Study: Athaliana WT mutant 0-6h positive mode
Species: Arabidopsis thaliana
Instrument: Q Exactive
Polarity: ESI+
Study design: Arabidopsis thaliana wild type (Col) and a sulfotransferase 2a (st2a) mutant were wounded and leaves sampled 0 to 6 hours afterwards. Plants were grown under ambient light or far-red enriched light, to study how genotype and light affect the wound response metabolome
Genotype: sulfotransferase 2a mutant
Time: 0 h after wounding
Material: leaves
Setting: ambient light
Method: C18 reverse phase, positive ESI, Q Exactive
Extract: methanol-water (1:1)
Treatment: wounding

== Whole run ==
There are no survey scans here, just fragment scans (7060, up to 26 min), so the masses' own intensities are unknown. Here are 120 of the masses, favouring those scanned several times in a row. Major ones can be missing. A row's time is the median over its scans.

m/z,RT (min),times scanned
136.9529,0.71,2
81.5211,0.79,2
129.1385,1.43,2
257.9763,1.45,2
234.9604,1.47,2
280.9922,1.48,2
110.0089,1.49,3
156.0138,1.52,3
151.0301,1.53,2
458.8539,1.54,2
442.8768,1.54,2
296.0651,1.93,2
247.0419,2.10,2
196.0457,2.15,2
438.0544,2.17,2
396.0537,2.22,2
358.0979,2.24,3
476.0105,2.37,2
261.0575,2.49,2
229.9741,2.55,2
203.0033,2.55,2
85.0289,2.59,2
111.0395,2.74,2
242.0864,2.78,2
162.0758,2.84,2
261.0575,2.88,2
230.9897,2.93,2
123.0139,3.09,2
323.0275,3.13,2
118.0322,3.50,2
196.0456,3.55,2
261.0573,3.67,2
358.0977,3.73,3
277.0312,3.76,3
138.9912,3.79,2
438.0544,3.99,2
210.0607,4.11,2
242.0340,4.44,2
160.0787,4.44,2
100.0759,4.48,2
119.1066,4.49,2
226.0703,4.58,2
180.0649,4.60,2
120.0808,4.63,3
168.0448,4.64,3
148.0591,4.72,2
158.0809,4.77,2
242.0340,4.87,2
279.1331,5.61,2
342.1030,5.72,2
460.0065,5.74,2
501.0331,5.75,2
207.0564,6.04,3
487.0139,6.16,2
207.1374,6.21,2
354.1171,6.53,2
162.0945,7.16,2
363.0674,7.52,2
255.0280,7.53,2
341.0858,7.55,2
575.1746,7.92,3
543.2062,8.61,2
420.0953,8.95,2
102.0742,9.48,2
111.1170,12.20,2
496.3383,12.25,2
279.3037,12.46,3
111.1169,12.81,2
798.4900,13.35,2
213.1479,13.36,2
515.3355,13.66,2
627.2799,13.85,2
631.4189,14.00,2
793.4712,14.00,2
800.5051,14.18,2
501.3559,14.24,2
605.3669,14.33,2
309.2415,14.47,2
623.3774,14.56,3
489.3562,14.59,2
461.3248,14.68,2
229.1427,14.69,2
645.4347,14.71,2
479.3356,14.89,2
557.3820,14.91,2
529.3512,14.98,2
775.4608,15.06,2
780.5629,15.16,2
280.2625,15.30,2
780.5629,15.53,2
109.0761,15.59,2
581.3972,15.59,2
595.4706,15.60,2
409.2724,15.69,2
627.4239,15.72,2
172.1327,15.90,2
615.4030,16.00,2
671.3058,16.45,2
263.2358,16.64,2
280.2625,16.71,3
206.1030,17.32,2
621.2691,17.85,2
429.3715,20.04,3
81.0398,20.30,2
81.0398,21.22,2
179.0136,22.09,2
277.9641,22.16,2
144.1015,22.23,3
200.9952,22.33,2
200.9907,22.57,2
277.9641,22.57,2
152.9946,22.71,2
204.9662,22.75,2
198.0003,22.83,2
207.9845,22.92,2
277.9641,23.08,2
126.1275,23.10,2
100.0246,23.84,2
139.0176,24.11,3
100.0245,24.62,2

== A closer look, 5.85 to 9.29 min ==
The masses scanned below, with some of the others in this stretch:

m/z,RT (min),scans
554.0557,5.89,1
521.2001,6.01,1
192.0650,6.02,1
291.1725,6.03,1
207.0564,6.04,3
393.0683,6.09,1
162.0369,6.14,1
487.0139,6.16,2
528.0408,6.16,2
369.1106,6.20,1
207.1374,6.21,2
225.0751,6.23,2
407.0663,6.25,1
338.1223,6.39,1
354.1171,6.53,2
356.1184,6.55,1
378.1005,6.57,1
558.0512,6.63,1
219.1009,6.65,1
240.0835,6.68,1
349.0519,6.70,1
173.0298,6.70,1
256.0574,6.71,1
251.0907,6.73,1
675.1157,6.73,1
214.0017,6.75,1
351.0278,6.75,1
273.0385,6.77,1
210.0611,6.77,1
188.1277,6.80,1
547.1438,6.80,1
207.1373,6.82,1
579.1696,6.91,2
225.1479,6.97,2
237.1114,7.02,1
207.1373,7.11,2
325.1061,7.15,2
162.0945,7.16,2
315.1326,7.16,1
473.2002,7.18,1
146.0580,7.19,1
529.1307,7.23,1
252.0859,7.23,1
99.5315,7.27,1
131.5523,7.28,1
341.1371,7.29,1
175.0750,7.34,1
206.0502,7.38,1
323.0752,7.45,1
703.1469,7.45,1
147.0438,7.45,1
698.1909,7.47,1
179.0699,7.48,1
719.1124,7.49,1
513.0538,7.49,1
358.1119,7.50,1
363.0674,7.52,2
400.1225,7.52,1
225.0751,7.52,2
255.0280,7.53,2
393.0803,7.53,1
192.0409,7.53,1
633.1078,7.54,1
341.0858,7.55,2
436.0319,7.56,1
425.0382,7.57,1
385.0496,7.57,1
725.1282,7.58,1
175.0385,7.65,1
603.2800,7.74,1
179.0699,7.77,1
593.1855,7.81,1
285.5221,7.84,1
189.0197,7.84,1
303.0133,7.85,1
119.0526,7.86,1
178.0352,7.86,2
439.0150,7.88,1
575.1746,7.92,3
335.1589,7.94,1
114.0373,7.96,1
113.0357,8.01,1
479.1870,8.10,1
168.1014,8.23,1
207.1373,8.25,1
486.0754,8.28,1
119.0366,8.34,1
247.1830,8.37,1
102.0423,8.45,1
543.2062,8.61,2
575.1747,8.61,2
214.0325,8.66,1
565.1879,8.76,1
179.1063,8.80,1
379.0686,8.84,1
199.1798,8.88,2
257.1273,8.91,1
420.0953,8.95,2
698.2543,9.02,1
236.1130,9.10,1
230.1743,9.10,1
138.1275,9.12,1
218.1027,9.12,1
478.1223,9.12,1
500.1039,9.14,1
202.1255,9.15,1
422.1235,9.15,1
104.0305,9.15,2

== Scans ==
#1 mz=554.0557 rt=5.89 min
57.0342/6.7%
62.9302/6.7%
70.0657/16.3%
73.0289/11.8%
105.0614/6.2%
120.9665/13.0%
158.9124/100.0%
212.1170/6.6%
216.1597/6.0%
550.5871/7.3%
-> By mass alone: 73.0289 C3H5O2+, 70.0657 C4H8N+, 57.0342 C3H5O+. Often a marker: 70.0657 (proline immonium); isomers are possible.

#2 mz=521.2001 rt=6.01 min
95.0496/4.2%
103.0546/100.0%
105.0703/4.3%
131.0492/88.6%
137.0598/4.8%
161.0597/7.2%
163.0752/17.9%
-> Composition C26H33O11+; not identified further. (p = 1.00).
Peak formulas, by exact mass:
m/z 163.0752 C10H11O2+
m/z 161.0597 C10H9O2+
m/z 137.0598 C8H9O2+
m/z 131.0492 C9H7O+
m/z 105.0703 C8H9+
m/z 103.0546 C8H7+
m/z 95.0496 C6H7O+

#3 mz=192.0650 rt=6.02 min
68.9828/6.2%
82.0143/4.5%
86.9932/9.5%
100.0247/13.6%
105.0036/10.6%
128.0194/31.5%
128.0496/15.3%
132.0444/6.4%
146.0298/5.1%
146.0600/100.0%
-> Ion C10H10NO3+, likely [M+H]+ of C10H9NO3; structure open. (p = 0.96). Class: Indoles and derivatives.
Possible structures for C10H9NO3 [M+H]+ (probability):
(2-oxo-2,3-dihydro-1H-indol-3-yl)acetic acid, O=C(O)CC1C(O)=Nc2ccccc21 21%
5-hydroxyindole-3-acetic acid, O=C(O)Cc1c[nH]c2ccc(O)cc12 8%
3-hydroxy-3-methyl-1H-quinoline-2,4-dione, CC1(O)C(=O)Nc2ccccc2C1=O 3%
something else 68%
Peak formulas, by exact mass:
m/z 146.0600 C9H8NO+ (loss of CH2O2)
m/z 132.0444 C8H6NO+ (loss of C2H4O2)
m/z 128.0496 C9H6N+ (loss of CH2O2 + H2O)

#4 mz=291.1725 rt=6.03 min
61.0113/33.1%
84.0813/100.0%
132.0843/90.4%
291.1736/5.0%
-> Ion C13H27N2O3S+, likely [M+H]+ of C13H26N2O3S; structure open. (p = 0.98). Class: Carboxylic acids and derivatives.
Peak formulas, by exact mass:
m/z 291.1736 precursor
m/z 132.0843 C6H14NS+
m/z 84.0813 C5H10N+
m/z 61.0113 C2H5S+

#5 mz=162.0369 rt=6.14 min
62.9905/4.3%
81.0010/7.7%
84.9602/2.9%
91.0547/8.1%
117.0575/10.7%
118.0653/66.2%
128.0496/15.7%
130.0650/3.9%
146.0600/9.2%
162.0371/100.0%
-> Composition C9H8NS+; not identified further. (p = 0.98).
Peak formulas, by exact mass:
m/z 162.0371 precursor
m/z 130.0650 C9H8N+ (loss of S)
m/z 128.0496 C9H6N+ (loss of H2S)
m/z 118.0653 C8H8N+ (loss of CS)
m/z 117.0575 C8H7N+•
m/z 91.0547 C7H7+ (loss of C2HNS)

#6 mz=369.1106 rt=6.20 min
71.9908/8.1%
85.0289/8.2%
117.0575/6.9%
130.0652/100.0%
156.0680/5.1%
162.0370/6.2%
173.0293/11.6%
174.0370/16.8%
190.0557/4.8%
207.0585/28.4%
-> Likely 3-Indolylmethyldesulfoglucosinolate, OCC1OC(SC(Cc2c[nH]c3ccccc23)=NO)C(O)C(O)C1O (C16H20N2O6S, [M+H]+). (p = 0.72).
Possible structures for C16H20N2O6S [M+H]+ (probability):
3-Indolylmethyldesulfoglucosinolate, OCC1OC(SC(Cc2c[nH]c3ccccc23)=NO)C(O)C(O)C1O 72%
something else 28%
Peak formulas, by exact mass:
m/z 207.0585 C10H11N2OS+ (*SC(Cc1c[nH]c2ccccc12)=NO)
m/z 174.0370 C10H8NS+
m/z 173.0293 C10H7NS+•
m/z 162.0370 C9H8NS+
m/z 130.0652 C9H8N+ indolylmethyl (quinolinium)
m/z 85.0289 C4H5O2+
m/z 71.9908 C2H2NS+

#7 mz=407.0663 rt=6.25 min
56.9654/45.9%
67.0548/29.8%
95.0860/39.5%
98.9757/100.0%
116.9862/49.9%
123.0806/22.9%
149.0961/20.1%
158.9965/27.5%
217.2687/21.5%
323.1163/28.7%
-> Appears at about the same time as scan 6, and the two masses fit one molecule, C16H20N2O6S, as [M+H]+ there and [M+K]+ here. [M+K]+ of C16H20N2O6S; best candidate, uncertain: 3-Indolylmethyldesulfoglucosinolate, OCC1OC(SC(Cc2c[nH]c3ccccc23)=NO)C(O)C(O)C1O. Another ion of the same compound would help confirm this. (p = 0.55).
Peak formulas, by exact mass:
m/z 149.0961 C10H13O+
m/z 123.0806 C8H11O+
m/z 116.9862 C4H2KN2+
m/z 98.9757 H3O4S+
m/z 95.0860 C7H11+
m/z 67.0548 C5H7+

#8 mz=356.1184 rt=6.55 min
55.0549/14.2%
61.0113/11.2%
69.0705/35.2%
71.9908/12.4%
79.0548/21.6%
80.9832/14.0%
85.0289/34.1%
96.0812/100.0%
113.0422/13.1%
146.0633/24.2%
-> Ion C13H26NO6S2+, likely [M+H]+ of C13H25NO6S2; structure open. (p = 0.96). Class: Organooxygen compounds.
Possible structures for C13H25NO6S2 [M+H]+ (probability):
5-Methylthiopentyldesulfoglucosinolate, CSCCCCCC(=NO)SC1OC(CO)C(O)C(O)C1O 55%
C[S+]([O-])CCCCCC(=N)SC1OC(CO)C(O)C(O)C1O 4%
something else 41%
Peak formulas, by exact mass:
m/z 146.0633 C6H12NOS+
m/z 113.0422 C6H9S+
m/z 96.0812 C6H10N+
m/z 85.0289 C4H5O2+
m/z 80.9832 CH5S2+
m/z 79.0548 C6H7+
m/z 71.9908 C2H2NS+
m/z 69.0705 C5H9+
m/z 61.0113 C2H5S+
m/z 55.0549 C4H7+

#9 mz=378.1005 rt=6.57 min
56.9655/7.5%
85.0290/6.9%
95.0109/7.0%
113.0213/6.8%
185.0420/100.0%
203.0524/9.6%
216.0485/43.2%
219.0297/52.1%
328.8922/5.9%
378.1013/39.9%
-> Elutes with scan 8, and together they fit one molecule, C13H25NO6S2, as [M+H]+ there and [M+Na]+ here. [M+Na]+ of C13H25NO6S2; a weak lead is 5-Methylthiopentyldesulfoglucosinolate, CSCCCCCC(=NO)SC1OC(CO)C(O)C(O)C1O or something close to it. (p = 0.52). Class: Organooxygen compounds.
Possible structures for C13H25NO6S2 [M+Na]+ (probability):
5-Methylthiopentyldesulfoglucosinolate, CSCCCCCC(=NO)SC1OC(CO)C(O)C(O)C1O 46%
something else 54%
Peak formulas, by exact mass:
m/z 378.1013 precursor
m/z 113.0213 C3H6NaO3+
m/z 95.0109 C3H4NaO2+
m/z 85.0290 C4H5O2+

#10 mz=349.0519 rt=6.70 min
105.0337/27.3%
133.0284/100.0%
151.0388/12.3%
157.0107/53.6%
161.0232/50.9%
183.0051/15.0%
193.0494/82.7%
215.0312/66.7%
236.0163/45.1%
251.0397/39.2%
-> [M+Na]+ of C14H14O9; a weak lead is COc1cc(C=CC(=O)OC(CC(=O)O)C(=O)O)cc(O)c1O or something close to it. (p = 0.51). Class: Cinnamic acids and derivatives.
Possible structures for C14H14O9 [M+Na]+ (probability):
COc1cc(C=CC(=O)OC(CC(=O)O)C(=O)O)cc(O)c1O 26%
something else 74%
Peak formulas, by exact mass:
m/z 251.0397 C8H11O9+ (loss of C6H3Na)
m/z 236.0163 C7H8O9+•
m/z 215.0312 C10H8NaO4+
m/z 193.0494 C10H9O4+
m/z 161.0232 C9H5O3+
m/z 157.0107 C4H6NaO5+
m/z 151.0388 C8H7O3+
m/z 133.0284 C8H5O2+
m/z 105.0337 C7H5O+

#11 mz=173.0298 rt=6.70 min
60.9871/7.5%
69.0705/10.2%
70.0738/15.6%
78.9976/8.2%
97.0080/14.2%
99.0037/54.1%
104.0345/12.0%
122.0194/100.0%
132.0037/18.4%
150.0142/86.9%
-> By mass alone: 104.0345 C3H6NO3+.

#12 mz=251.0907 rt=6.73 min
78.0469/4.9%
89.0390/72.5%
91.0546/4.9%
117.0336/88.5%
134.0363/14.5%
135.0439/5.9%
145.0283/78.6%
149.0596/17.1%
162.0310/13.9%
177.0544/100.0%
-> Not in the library, but it fragments like IsoFerulic acid (COc1ccc(C=CC(=O)O)cc1O) offset by +56.0262 = +C3H4O. (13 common, 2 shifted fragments) Ion C13H15O5+, neutral C13H14O5. The scaffold is a hypothesis.
Peak formulas, by exact mass:
m/z 177.0544 C10H9O3+ (loss of C3H6O2)
m/z 162.0310 C9H6O3+•
m/z 149.0596 C9H9O2+
m/z 145.0283 C9H5O2+
m/z 135.0439 C8H7O2+
m/z 134.0363 C8H6O2+•
m/z 117.0336 C8H5O+
m/z 91.0546 C7H7+
m/z 89.0390 C7H5+

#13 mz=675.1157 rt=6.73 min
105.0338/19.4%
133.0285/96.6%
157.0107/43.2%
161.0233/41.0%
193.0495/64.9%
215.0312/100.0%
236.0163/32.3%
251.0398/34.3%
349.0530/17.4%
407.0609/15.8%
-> Comes out with scan 10, and the two masses fit one molecule, C14H14O9, as [M+Na]+ there and [2M+Na]+ here. That would make the ion C28H28NaO18+.
Peak formulas, by exact mass:
m/z 349.0530 C14H14NaO9+
m/z 251.0398 C8H11O9+
m/z 236.0163 C7H8O9+•
m/z 215.0312 C10H8NaO4+
m/z 193.0495 C10H9O4+
m/z 161.0233 C9H5O3+
m/z 157.0107 C4H6NaO5+
m/z 133.0285 C8H5O2+
m/z 105.0338 C7H5O+

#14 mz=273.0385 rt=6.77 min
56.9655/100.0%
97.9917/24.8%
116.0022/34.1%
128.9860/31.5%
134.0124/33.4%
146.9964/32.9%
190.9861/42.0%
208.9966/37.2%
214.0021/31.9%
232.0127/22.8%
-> Probably not a sample metabolite as such: calcium adduct ion, CaC8H13N2O6+. (p = 0.80)

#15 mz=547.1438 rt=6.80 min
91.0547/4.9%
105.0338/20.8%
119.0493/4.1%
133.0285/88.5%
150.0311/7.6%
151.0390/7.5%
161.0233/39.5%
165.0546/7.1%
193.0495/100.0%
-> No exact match. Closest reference: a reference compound, COc1ccc(C=CC(=O)OC2C(O)CC(O)(C(=O)O)CC2OC(=O)C=Cc2ccc(O)c(O)c2)cc1O ([M+H]+ 531.1497), shifted by +15.9949 (+O). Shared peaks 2, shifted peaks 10. So [M+H]+ of C26H26O13. Suggests an extra oxygen (hydroxylated or oxidized form). Treat the relationship as a lead only.
Peak formulas, by exact mass:
m/z 193.0495 C10H9O4+
m/z 165.0546 C9H9O3+
m/z 161.0233 C9H5O3+
m/z 151.0390 C8H7O3+
m/z 133.0285 C8H5O2+
m/z 119.0493 C8H7O+
m/z 105.0338 C7H5O+
m/z 91.0547 C7H7+

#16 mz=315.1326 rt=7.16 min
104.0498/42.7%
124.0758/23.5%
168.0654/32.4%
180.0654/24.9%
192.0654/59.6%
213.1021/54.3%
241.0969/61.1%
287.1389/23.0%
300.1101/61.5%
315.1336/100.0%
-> C17H19N2O4+ fits the precursor's mass; [M+H]+ of C17H18N2O4. Structure not assigned.
Peak formulas, by exact mass:
m/z 315.1336 precursor
m/z 300.1101 C16H16N2O4+•
m/z 287.1389 C16H19N2O3+ (loss of CO)
m/z 241.0969 C14H13N2O2+ (loss of C3H6O2)
m/z 213.1021 C13H13N2O+
m/z 192.0654 C10H10NO3+
m/z 180.0654 C9H10NO3+
m/z 168.0654 C8H10NO3+
m/z 124.0758 C7H10NO+
m/z 104.0498 C7H6N+

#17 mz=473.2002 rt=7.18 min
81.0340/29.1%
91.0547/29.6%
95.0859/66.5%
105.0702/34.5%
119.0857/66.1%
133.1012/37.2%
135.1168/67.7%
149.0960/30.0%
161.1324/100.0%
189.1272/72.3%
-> Ion C22H33O11+, likely [M+H]+ of C22H32O11; structure open. (p = 0.95).
Peak formulas, by exact mass:
m/z 189.1272 C13H17O+
m/z 161.1324 C12H17+
m/z 149.0960 C10H13O+
m/z 135.1168 C10H15+
m/z 133.1012 C10H13+
m/z 119.0857 C9H11+
m/z 105.0702 C8H9+
m/z 95.0859 C7H11+
m/z 91.0547 C7H7+
m/z 81.0340 C5H5O+

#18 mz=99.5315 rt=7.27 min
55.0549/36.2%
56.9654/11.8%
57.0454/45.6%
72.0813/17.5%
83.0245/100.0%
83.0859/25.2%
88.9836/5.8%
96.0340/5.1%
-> Unassigned.

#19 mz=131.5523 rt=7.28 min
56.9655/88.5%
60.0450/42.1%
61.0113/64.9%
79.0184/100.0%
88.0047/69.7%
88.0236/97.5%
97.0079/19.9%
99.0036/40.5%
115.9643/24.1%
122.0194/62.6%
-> No confident match or formula.

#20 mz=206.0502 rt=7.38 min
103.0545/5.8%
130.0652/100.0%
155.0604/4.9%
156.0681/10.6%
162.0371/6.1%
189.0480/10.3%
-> By mass alone: 130.0652 C9H8N+, 103.0545 C8H7+. Often a marker: 130.0652 (indole methylene); isomers are possible.

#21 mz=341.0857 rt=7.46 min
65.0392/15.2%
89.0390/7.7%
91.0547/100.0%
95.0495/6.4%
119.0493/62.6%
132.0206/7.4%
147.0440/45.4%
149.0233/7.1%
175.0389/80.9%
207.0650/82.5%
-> [M+H]+, C15H16O9, COc1cc(C=CC(=O)OC(CC(=O)O)C(=O)O)cc(OC)c1O, Sinapoyl malate [level 2]. Belongs to Phenylpropanoids and polyketides / Cinnamic acids and derivatives.
Peak formulas, by exact mass:
m/z 207.0650 C11H11O4+ (*C(=O)C=Cc1cc(OC)c(O)c(OC)c1)
m/z 175.0389 C10H7O3+
m/z 149.0233 C8H5O3+
m/z 147.0440 C9H7O2+ coumaroyl acylium
m/z 119.0493 C8H7O+
m/z 91.0547 C7H7+ benzyl/tropylium
m/z 89.0390 C7H5+
m/z 65.0392 C5H5+

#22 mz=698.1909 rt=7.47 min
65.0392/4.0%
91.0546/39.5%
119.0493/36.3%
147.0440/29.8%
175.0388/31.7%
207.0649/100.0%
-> Appears at about the same time as scan 21, and the two masses fit one molecule, C15H16O9, as [M+H]+ there and [2M+NH4]+ here. That would make the ion C30H36NO18+.
Peak formulas, by exact mass:
m/z 207.0649 C11H11O4+
m/z 175.0388 C10H7O3+
m/z 147.0440 C9H7O2+
m/z 119.0493 C8H7O+
m/z 91.0546 C7H7+
m/z 65.0392 C5H5+

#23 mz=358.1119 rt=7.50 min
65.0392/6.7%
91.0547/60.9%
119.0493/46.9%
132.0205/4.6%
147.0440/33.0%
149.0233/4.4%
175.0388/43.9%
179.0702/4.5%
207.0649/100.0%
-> Elutes with scan 21, and the two masses fit one molecule, C15H16O9, as [M+H]+ there and [M+NH4]+ here. [M+NH4]+ of C15H16O9; probably Sinapoyl malate, COc1cc(C=CC(=O)OC(CC(=O)O)C(=O)O)cc(OC)c1O or a near isomer. (p = 0.89).
Possible structures (probability):
Sinapoyl malate, COc1cc(C=CC(=O)OC(CC(=O)O)C(=O)O)cc(OC)c1O as [M+NH4]+ 36%
COc1cc(C=CC(=O)OCCOCCO[N+](=O)[O-])cc(OC)c1O as [M+H]+ (in silico) 4%
something else 60%
Peak formulas, by exact mass:
m/z 207.0649 C11H11O4+
m/z 179.0702 C10H11O3+
m/z 175.0388 C10H7O3+
m/z 149.0233 C8H5O3+
m/z 147.0440 C9H7O2+
m/z 119.0493 C8H7O+
m/z 91.0547 C7H7+
m/z 65.0392 C5H5+

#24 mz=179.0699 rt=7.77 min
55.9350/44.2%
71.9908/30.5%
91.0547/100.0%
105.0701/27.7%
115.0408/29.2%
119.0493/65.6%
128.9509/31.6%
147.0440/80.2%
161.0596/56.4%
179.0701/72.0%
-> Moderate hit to Coniferyl aldehyde, COc1cc(C=CC=O)ccc1O; C10H10O3 as [M+H]+. The formula is firmer than the structure. Belongs to Benzenoids / Phenols.
Peak formulas, by exact mass:
m/z 179.0701 precursor
m/z 161.0596 C10H9O2+ (loss of H2O)
m/z 147.0440 C9H7O2+ (loss of CH4O)
m/z 119.0493 C8H7O+ (loss of C2H4O2)
m/z 105.0701 C8H9+ (loss of C2H2O3)
m/z 91.0547 C7H7+ (loss of C3H4O3)

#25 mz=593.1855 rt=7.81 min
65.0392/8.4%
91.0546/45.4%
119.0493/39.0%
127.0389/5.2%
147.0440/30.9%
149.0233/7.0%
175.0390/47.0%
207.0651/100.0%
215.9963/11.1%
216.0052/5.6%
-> [M+H]+ of C28H32O14; probably Disinapoyl Hexoside, COc1cc(C=CC(=O)OC2OC(CO)C(O)C(O)C2OC(=O)C=Cc2cc(OC)c(O)c(OC)c2)cc(OC)c1O or a near isomer. (p = 0.80). Class: Cinnamic acids and derivatives.
Possible structures for C28H32O14 [M+H]+ (probability):
Disinapoyl Hexoside, COc1cc(C=CC(=O)OC2OC(CO)C(O)C(O)C2OC(=O)C=Cc2cc(OC)c(O)c(OC)c2)cc(OC)c1O 30%
COc1cc(C=CC(=O)OC2OC(CO)C(O)C(OC(=O)C=Cc3cc(OC)c(O)c(OC)c3)C2O)cc(OC)c1O 9%
COc1cc(C=CC(=O)OCC2OC(OC(=O)C=Cc3cc(OC)c(O)c(OC)c3)C(O)C(O)C2O)cc(OC)c1O 7%
COc1cc(C=CC(=O)C(O)(C(=O)C=Cc2cc(OC)c(O)c(OC)c2)C(O)C(O)C(O)C(O)C=O)cc(OC)c1O 3%
something else 51%
Peak formulas, by exact mass:
m/z 207.0651 C11H11O4+
m/z 175.0390 C10H7O3+
m/z 149.0233 C8H5O3+
m/z 147.0440 C9H7O2+
m/z 127.0389 C6H7O3+
m/z 119.0493 C8H7O+
m/z 91.0546 C7H7+
m/z 65.0392 C5H5+

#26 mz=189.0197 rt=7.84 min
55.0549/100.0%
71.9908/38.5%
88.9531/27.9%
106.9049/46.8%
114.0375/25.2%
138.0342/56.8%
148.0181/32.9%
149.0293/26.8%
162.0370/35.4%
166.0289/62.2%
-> Not annotated.

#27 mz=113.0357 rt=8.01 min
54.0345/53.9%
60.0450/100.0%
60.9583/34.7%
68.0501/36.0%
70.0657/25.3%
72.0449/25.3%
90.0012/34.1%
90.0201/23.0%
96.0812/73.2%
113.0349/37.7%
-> Ion C4H5N2O2+, likely [M+H]+ of C4H4N2O2; structure open. Some main peaks are unassigned, so the spectrum may be mixed.

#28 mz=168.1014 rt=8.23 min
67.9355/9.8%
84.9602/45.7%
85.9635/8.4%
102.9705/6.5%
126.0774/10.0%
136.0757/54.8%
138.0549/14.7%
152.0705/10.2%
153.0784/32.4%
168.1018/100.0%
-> Composition C9H14NO2+; not identified further. (p = 0.99).
Peak formulas, by exact mass:
m/z 168.1018 precursor
m/z 153.0784 C8H11NO2+•
m/z 152.0705 C8H10NO2+ (loss of CH4)
m/z 138.0549 C7H8NO2+ (loss of C2H6)
m/z 136.0757 C8H10NO+ (loss of CH4O)

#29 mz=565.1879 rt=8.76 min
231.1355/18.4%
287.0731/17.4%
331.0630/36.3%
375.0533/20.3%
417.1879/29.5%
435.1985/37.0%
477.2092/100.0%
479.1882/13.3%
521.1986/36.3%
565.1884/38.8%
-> Ion C25H34NaO13+, likely [M+Na]+ of C25H34O13; structure open. (p = 0.96).
Possible structures for C25H34O13 [M+Na]+ (probability):
CC1=CC(=O)CC(C)(C)C1C=CC(C)OC1OC(COC(=O)CC(=O)O)C(O)C(OC(=O)CC(=O)O)C1O (in silico) 13%
something else 87%
Peak formulas, by exact mass:
m/z 565.1884 precursor
m/z 521.1986 C24H34NaO11+ (loss of CO2)
m/z 479.1882 C22H32NaO10+ (loss of C3H2O3)
m/z 477.2092 C23H34NaO9+ (loss of C2O4)
m/z 435.1985 C21H32NaO8+
m/z 417.1879 C21H30NaO7+
m/z 375.0533 C12H16NaO12+
m/z 231.1355 C13H20NaO2+

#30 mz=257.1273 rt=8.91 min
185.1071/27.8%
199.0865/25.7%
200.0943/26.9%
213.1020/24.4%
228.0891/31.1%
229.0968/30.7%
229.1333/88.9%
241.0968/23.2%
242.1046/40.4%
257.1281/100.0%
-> Tentative composition C15H17N2O2+. (p = 0.83).
Peak formulas, by exact mass:
m/z 257.1281 precursor
m/z 242.1046 C14H14N2O2+•
m/z 241.0968 C14H13N2O2+ (loss of CH4)
m/z 229.1333 C14H17N2O+ (loss of CO)
m/z 228.0891 C13H12N2O2+•
m/z 213.1020 C13H13N2O+ (loss of C2H4O)
m/z 200.0943 C12H12N2O+•
m/z 199.0865 C12H11N2O+ (loss of C3H6O)
m/z 185.1071 C12H13N2+ (loss of C3H4O2)

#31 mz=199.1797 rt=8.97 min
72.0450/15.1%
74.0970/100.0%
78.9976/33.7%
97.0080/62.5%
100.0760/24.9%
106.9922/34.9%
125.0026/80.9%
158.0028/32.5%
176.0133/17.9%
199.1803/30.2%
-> Ion C11H23N2O+, likely [M+H]+ of C11H22N2O; structure open. Some main peaks are unassigned, so the spectrum may be mixed.

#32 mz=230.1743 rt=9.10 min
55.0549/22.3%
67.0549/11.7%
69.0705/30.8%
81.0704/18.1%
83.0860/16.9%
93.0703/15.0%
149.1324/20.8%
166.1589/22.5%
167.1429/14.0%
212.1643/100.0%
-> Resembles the [M+H]+ spectrum of Dodecanedioic acid (O=C(O)CCCCCCCCCCC(=O)O, m/z 231.1591); the precursor differs by +HN -O. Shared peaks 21, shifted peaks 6. Likely C12H23NO3, observed as [M+H]+. The scaffold is a hypothesis.
Peak formulas, by exact mass:
m/z 212.1643 C12H22NO2+ (loss of H2O)
m/z 167.1429 C11H19O+ (loss of CH5NO2)
m/z 166.1589 C11H20N+ (loss of CH2O2 + H2O)
m/z 149.1324 C11H17+
m/z 93.0703 C7H9+
m/z 83.0860 C6H11+
m/z 81.0704 C6H9+
m/z 69.0705 C5H9+
m/z 67.0549 C5H7+
m/z 55.0549 C4H7+

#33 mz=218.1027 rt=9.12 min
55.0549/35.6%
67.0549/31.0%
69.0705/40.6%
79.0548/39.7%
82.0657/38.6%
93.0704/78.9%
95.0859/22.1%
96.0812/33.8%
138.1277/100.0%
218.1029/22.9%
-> Ion C10H20NS2+, likely [M+H]+ of C10H19NS2; structure open. (p = 0.84).
Peak formulas, by exact mass:
m/z 218.1029 precursor
m/z 138.1277 C9H16N+ (loss of CH4S2)
m/z 96.0812 C6H10N+
m/z 95.0859 C7H11+
m/z 93.0704 C7H9+
m/z 82.0657 C5H8N+
m/z 79.0548 C6H7+
m/z 69.0705 C5H9+
m/z 67.0549 C5H7+
m/z 55.0549 C4H7+

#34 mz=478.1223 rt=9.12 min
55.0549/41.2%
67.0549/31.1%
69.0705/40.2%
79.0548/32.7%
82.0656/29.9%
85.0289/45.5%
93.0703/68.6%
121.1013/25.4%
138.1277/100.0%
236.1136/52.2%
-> [M+H]+ of C16H31NO9S3; probably (Methylsulfanyl)octyl glucosinolate, CSCCCCCCCCC(=NOS(=O)(=O)O)SC1OC(CO)C(O)C(O)C1O or a near isomer. (p = 0.84). Class: Organooxygen compounds.
Possible structures for C16H31NO9S3 [M+H]+ (probability):
(Methylsulfanyl)octyl glucosinolate, CSCCCCCCCCC(=NOS(=O)(=O)O)SC1OC(CO)C(O)C(O)C1O 27%
something else 73%
Peak formulas, by exact mass:
m/z 138.1277 C9H16N+
m/z 121.1013 C9H13+
m/z 93.0703 C7H9+
m/z 85.0289 C4H5O2+
m/z 82.0656 C5H8N+
m/z 79.0548 C6H7+
m/z 69.0705 C5H9+
m/z 67.0549 C5H7+
m/z 55.0549 C4H7+

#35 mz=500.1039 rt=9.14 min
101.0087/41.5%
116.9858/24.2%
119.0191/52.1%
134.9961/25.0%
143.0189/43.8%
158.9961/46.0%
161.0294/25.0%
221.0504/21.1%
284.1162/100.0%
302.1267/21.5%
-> Elutes with scan 34, and together they fit one molecule, C16H31NO9S3, as [M+H]+ there and [M+Na]+ here. [M+Na]+ of C16H31NO9S3; probably (Methylsulfanyl)octyl glucosinolate, CSCCCCCCCCC(=NOS(=O)(=O)O)SC1OC(CO)C(O)C(O)C1O or a near isomer. (p = 0.78). Class: Organooxygen compounds. Another ion of the same compound would help confirm this.
Peak formulas, by exact mass:
m/z 302.1267 C10H24NO7S+
m/z 284.1162 C10H22NO6S+
m/z 158.9961 C2H7O6S+

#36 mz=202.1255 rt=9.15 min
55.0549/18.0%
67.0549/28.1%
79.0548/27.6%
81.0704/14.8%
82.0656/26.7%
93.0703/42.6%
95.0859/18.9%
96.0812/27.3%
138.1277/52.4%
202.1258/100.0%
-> [M+H]+ of C10H19NOS; best candidate, uncertain: 9-methanesulfinylnonanenitrile, C[S+]([O-])CCCCCCCCC#N. (p = 0.66). Class: Sulfoxides.
Possible structures for C10H19NOS [M+H]+ (probability):
9-methanesulfinylnonanenitrile, C[S+]([O-])CCCCCCCCC#N 66%
something else 34%
Peak formulas, by exact mass:
m/z 202.1258 precursor
m/z 138.1277 C9H16N+ (loss of CH4OS)
m/z 96.0812 C6H10N+
m/z 95.0859 C7H11+
m/z 93.0703 C7H9+
m/z 82.0656 C5H8N+
m/z 81.0704 C6H9+
m/z 79.0548 C6H7+
m/z 67.0549 C5H7+
m/z 55.0549 C4H7+

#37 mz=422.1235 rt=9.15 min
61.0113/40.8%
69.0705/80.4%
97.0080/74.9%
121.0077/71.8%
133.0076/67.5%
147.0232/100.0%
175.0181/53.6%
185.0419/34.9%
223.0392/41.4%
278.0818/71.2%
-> By mass alone: 69.0705 C5H9+.

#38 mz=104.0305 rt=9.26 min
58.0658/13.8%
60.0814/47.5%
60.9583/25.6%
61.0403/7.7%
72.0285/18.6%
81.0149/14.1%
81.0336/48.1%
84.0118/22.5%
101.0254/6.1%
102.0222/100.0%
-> Not annotated.

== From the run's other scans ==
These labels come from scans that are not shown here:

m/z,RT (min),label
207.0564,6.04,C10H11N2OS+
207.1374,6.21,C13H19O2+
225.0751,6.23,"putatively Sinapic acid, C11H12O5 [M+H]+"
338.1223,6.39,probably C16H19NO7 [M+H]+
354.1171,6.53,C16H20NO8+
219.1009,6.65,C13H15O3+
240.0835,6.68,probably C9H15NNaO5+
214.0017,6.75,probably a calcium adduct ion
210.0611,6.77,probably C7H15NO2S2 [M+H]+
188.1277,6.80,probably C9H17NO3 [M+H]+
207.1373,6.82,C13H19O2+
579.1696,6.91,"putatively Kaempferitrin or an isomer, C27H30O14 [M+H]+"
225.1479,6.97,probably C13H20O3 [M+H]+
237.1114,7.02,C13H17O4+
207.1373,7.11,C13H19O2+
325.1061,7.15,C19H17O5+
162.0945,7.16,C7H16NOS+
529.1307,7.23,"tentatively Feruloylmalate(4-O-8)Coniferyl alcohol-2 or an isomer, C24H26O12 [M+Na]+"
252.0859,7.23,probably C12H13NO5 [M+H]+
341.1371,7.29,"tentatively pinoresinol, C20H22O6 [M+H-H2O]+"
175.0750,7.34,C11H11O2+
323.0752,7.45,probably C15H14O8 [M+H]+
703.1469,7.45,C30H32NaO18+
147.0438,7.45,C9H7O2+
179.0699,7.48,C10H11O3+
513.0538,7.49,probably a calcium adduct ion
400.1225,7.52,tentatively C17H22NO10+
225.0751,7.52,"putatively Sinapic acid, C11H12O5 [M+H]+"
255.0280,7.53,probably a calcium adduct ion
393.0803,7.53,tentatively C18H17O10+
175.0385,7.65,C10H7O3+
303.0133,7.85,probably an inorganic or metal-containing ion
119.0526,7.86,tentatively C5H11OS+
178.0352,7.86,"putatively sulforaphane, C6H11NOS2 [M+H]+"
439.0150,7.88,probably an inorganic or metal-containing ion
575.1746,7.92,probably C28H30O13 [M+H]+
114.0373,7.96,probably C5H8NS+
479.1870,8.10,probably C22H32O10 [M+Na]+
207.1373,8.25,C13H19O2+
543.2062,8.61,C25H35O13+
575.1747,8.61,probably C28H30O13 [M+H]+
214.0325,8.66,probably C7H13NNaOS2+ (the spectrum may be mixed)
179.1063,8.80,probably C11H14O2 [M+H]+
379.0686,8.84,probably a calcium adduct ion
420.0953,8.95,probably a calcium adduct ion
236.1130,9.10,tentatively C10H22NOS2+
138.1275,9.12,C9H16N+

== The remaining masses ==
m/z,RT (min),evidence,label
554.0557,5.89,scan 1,unlabelled
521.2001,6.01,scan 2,C26H33O11+
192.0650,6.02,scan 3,probably C10H9NO3 [M+H]+
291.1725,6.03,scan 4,probably C13H26N2O3S [M+H]+
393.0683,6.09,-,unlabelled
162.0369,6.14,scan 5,C9H8NS+
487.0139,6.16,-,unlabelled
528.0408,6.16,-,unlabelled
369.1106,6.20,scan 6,"likely 3-Indolylmethyldesulfoglucosinolate, C16H20N2O6S [M+H]+"
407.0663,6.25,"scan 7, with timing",probably [M+K]+ of the molecule that gives 369.1106 (likely 3-Indolylmethyldesulfoglucosinolate)
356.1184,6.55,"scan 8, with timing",probably [M+H]+ of the molecule that gives 378.1005 (tentatively 5-Methylthiopentyldesulfoglucosinolate or an isomer)
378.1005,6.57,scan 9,"tentatively 5-Methylthiopentyldesulfoglucosinolate or an isomer, C13H25NO6S2 [M+Na]+"
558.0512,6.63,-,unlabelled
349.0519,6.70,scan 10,"tentatively COc1cc(C=CC(=O)OC(CC(=O)O)C(=O)O)cc(O)c1O or an isomer, C14H14O9 [M+Na]+"
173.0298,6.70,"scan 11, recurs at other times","unlabelled (perhaps background, or a peak's tail)"
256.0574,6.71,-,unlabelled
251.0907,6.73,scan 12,C13H15O5+
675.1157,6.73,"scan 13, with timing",probably [2M+Na]+ of the molecule that gives 349.0519 (tentatively COc1cc(C=CC(=O)OC(CC(=O)O)C(=O)O)cc(O)c1O or an isomer)
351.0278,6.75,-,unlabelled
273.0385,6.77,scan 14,probably a calcium adduct ion
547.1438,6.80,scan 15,probably C26H26O13 [M+H]+
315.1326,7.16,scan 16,probably C17H18N2O4 [M+H]+
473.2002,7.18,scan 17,probably C22H32O11 [M+H]+
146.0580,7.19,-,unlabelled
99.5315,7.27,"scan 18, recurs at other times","unlabelled (perhaps background, or a peak's tail)"
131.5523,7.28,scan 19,unlabelled
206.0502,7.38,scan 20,unlabelled
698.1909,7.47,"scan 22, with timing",probably [2M+NH4]+ of the molecule that gives 341.0858 (putatively Sinapoyl malate)
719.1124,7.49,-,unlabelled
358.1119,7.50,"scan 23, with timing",probably [M+NH4]+ of the molecule that gives 341.0858 (putatively Sinapoyl malate)
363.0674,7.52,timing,probably [M+Na]+ of the molecule that gives 341.0858 (putatively Sinapoyl malate)
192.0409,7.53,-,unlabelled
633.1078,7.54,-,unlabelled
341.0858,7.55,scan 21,"putatively Sinapoyl malate, C15H16O9 [M+H]+"
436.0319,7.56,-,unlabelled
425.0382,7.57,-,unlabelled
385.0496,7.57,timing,probably [M+2Na-H]+ of the molecule that gives 341.0858 (putatively Sinapoyl malate)
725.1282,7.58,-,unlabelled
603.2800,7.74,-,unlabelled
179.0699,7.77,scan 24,"tentatively Coniferyl aldehyde or an isomer, C10H10O3 [M+H]+"
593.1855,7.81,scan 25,"likely Disinapoyl Hexoside or an isomer, C28H32O14 [M+H]+"
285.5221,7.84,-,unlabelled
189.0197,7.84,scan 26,unlabelled
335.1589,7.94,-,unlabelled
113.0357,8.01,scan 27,probably C4H4N2O2 [M+H]+ (the spectrum may be mixed)
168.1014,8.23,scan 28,C9H14NO2+
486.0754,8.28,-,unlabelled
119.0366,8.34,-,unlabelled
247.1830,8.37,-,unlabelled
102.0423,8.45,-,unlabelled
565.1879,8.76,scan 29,probably C25H34O13 [M+Na]+
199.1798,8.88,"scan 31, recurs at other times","probably C11H22N2O [M+H]+ (the spectrum may be mixed) (perhaps background, or a peak's tail)"
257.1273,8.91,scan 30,tentatively C15H17N2O2+
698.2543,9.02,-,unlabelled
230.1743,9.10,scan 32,probably C12H23NO3 [M+H]+
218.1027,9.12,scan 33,probably C10H19NS2 [M+H]+
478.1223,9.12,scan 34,"likely (Methylsulfanyl)octyl glucosinolate or an isomer, C16H31NO9S3 [M+H]+"
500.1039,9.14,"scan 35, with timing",probably [M+Na]+ of the molecule that gives 478.1223 (likely (Methylsulfanyl)octyl glucosinolate or an isomer)
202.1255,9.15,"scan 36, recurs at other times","tentatively 9-methanesulfinylnonanenitrile, C10H19NOS [M+H]+ (perhaps background, or a peak's tail)"
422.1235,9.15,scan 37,unlabelled
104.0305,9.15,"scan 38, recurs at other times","unlabelled (perhaps background, or a peak's tail)"

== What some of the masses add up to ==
- At 6.20 min, 2 masses probably come from one molecule, likely 3-Indolylmethyldesulfoglucosinolate (C16H20N2O6S): 369.1106 [M+H]+ and 407.0663 [M+K]+.
- At 6.57 min, 2 masses probably come from one molecule, tentatively 5-Methylthiopentyldesulfoglucosinolate or an isomer (C13H25NO6S2): 378.1005 [M+Na]+ and 356.1184 [M+H]+.
- At 6.70 min, 2 masses probably come from one molecule, tentatively COc1cc(C=CC(=O)OC(CC(=O)O)C(=O)O)cc(O)c1O or an isomer (C14H14O9): 349.0519 [M+Na]+ and 675.1157 [2M+Na]+.
- At 7.55 min, 5 masses probably come from one molecule, putatively Sinapoyl malate (C15H16O9): 341.0858 [M+H]+, 363.0674 [M+Na]+, 358.1119 [M+NH4]+, 385.0496 [M+2Na-H]+ and 698.1909 [2M+NH4]+.
- At 9.12 min, 2 masses probably come from one molecule, likely (Methylsulfanyl)octyl glucosinolate or an isomer (C16H31NO9S3): 478.1223 [M+H]+ and 500.1039 [M+Na]+.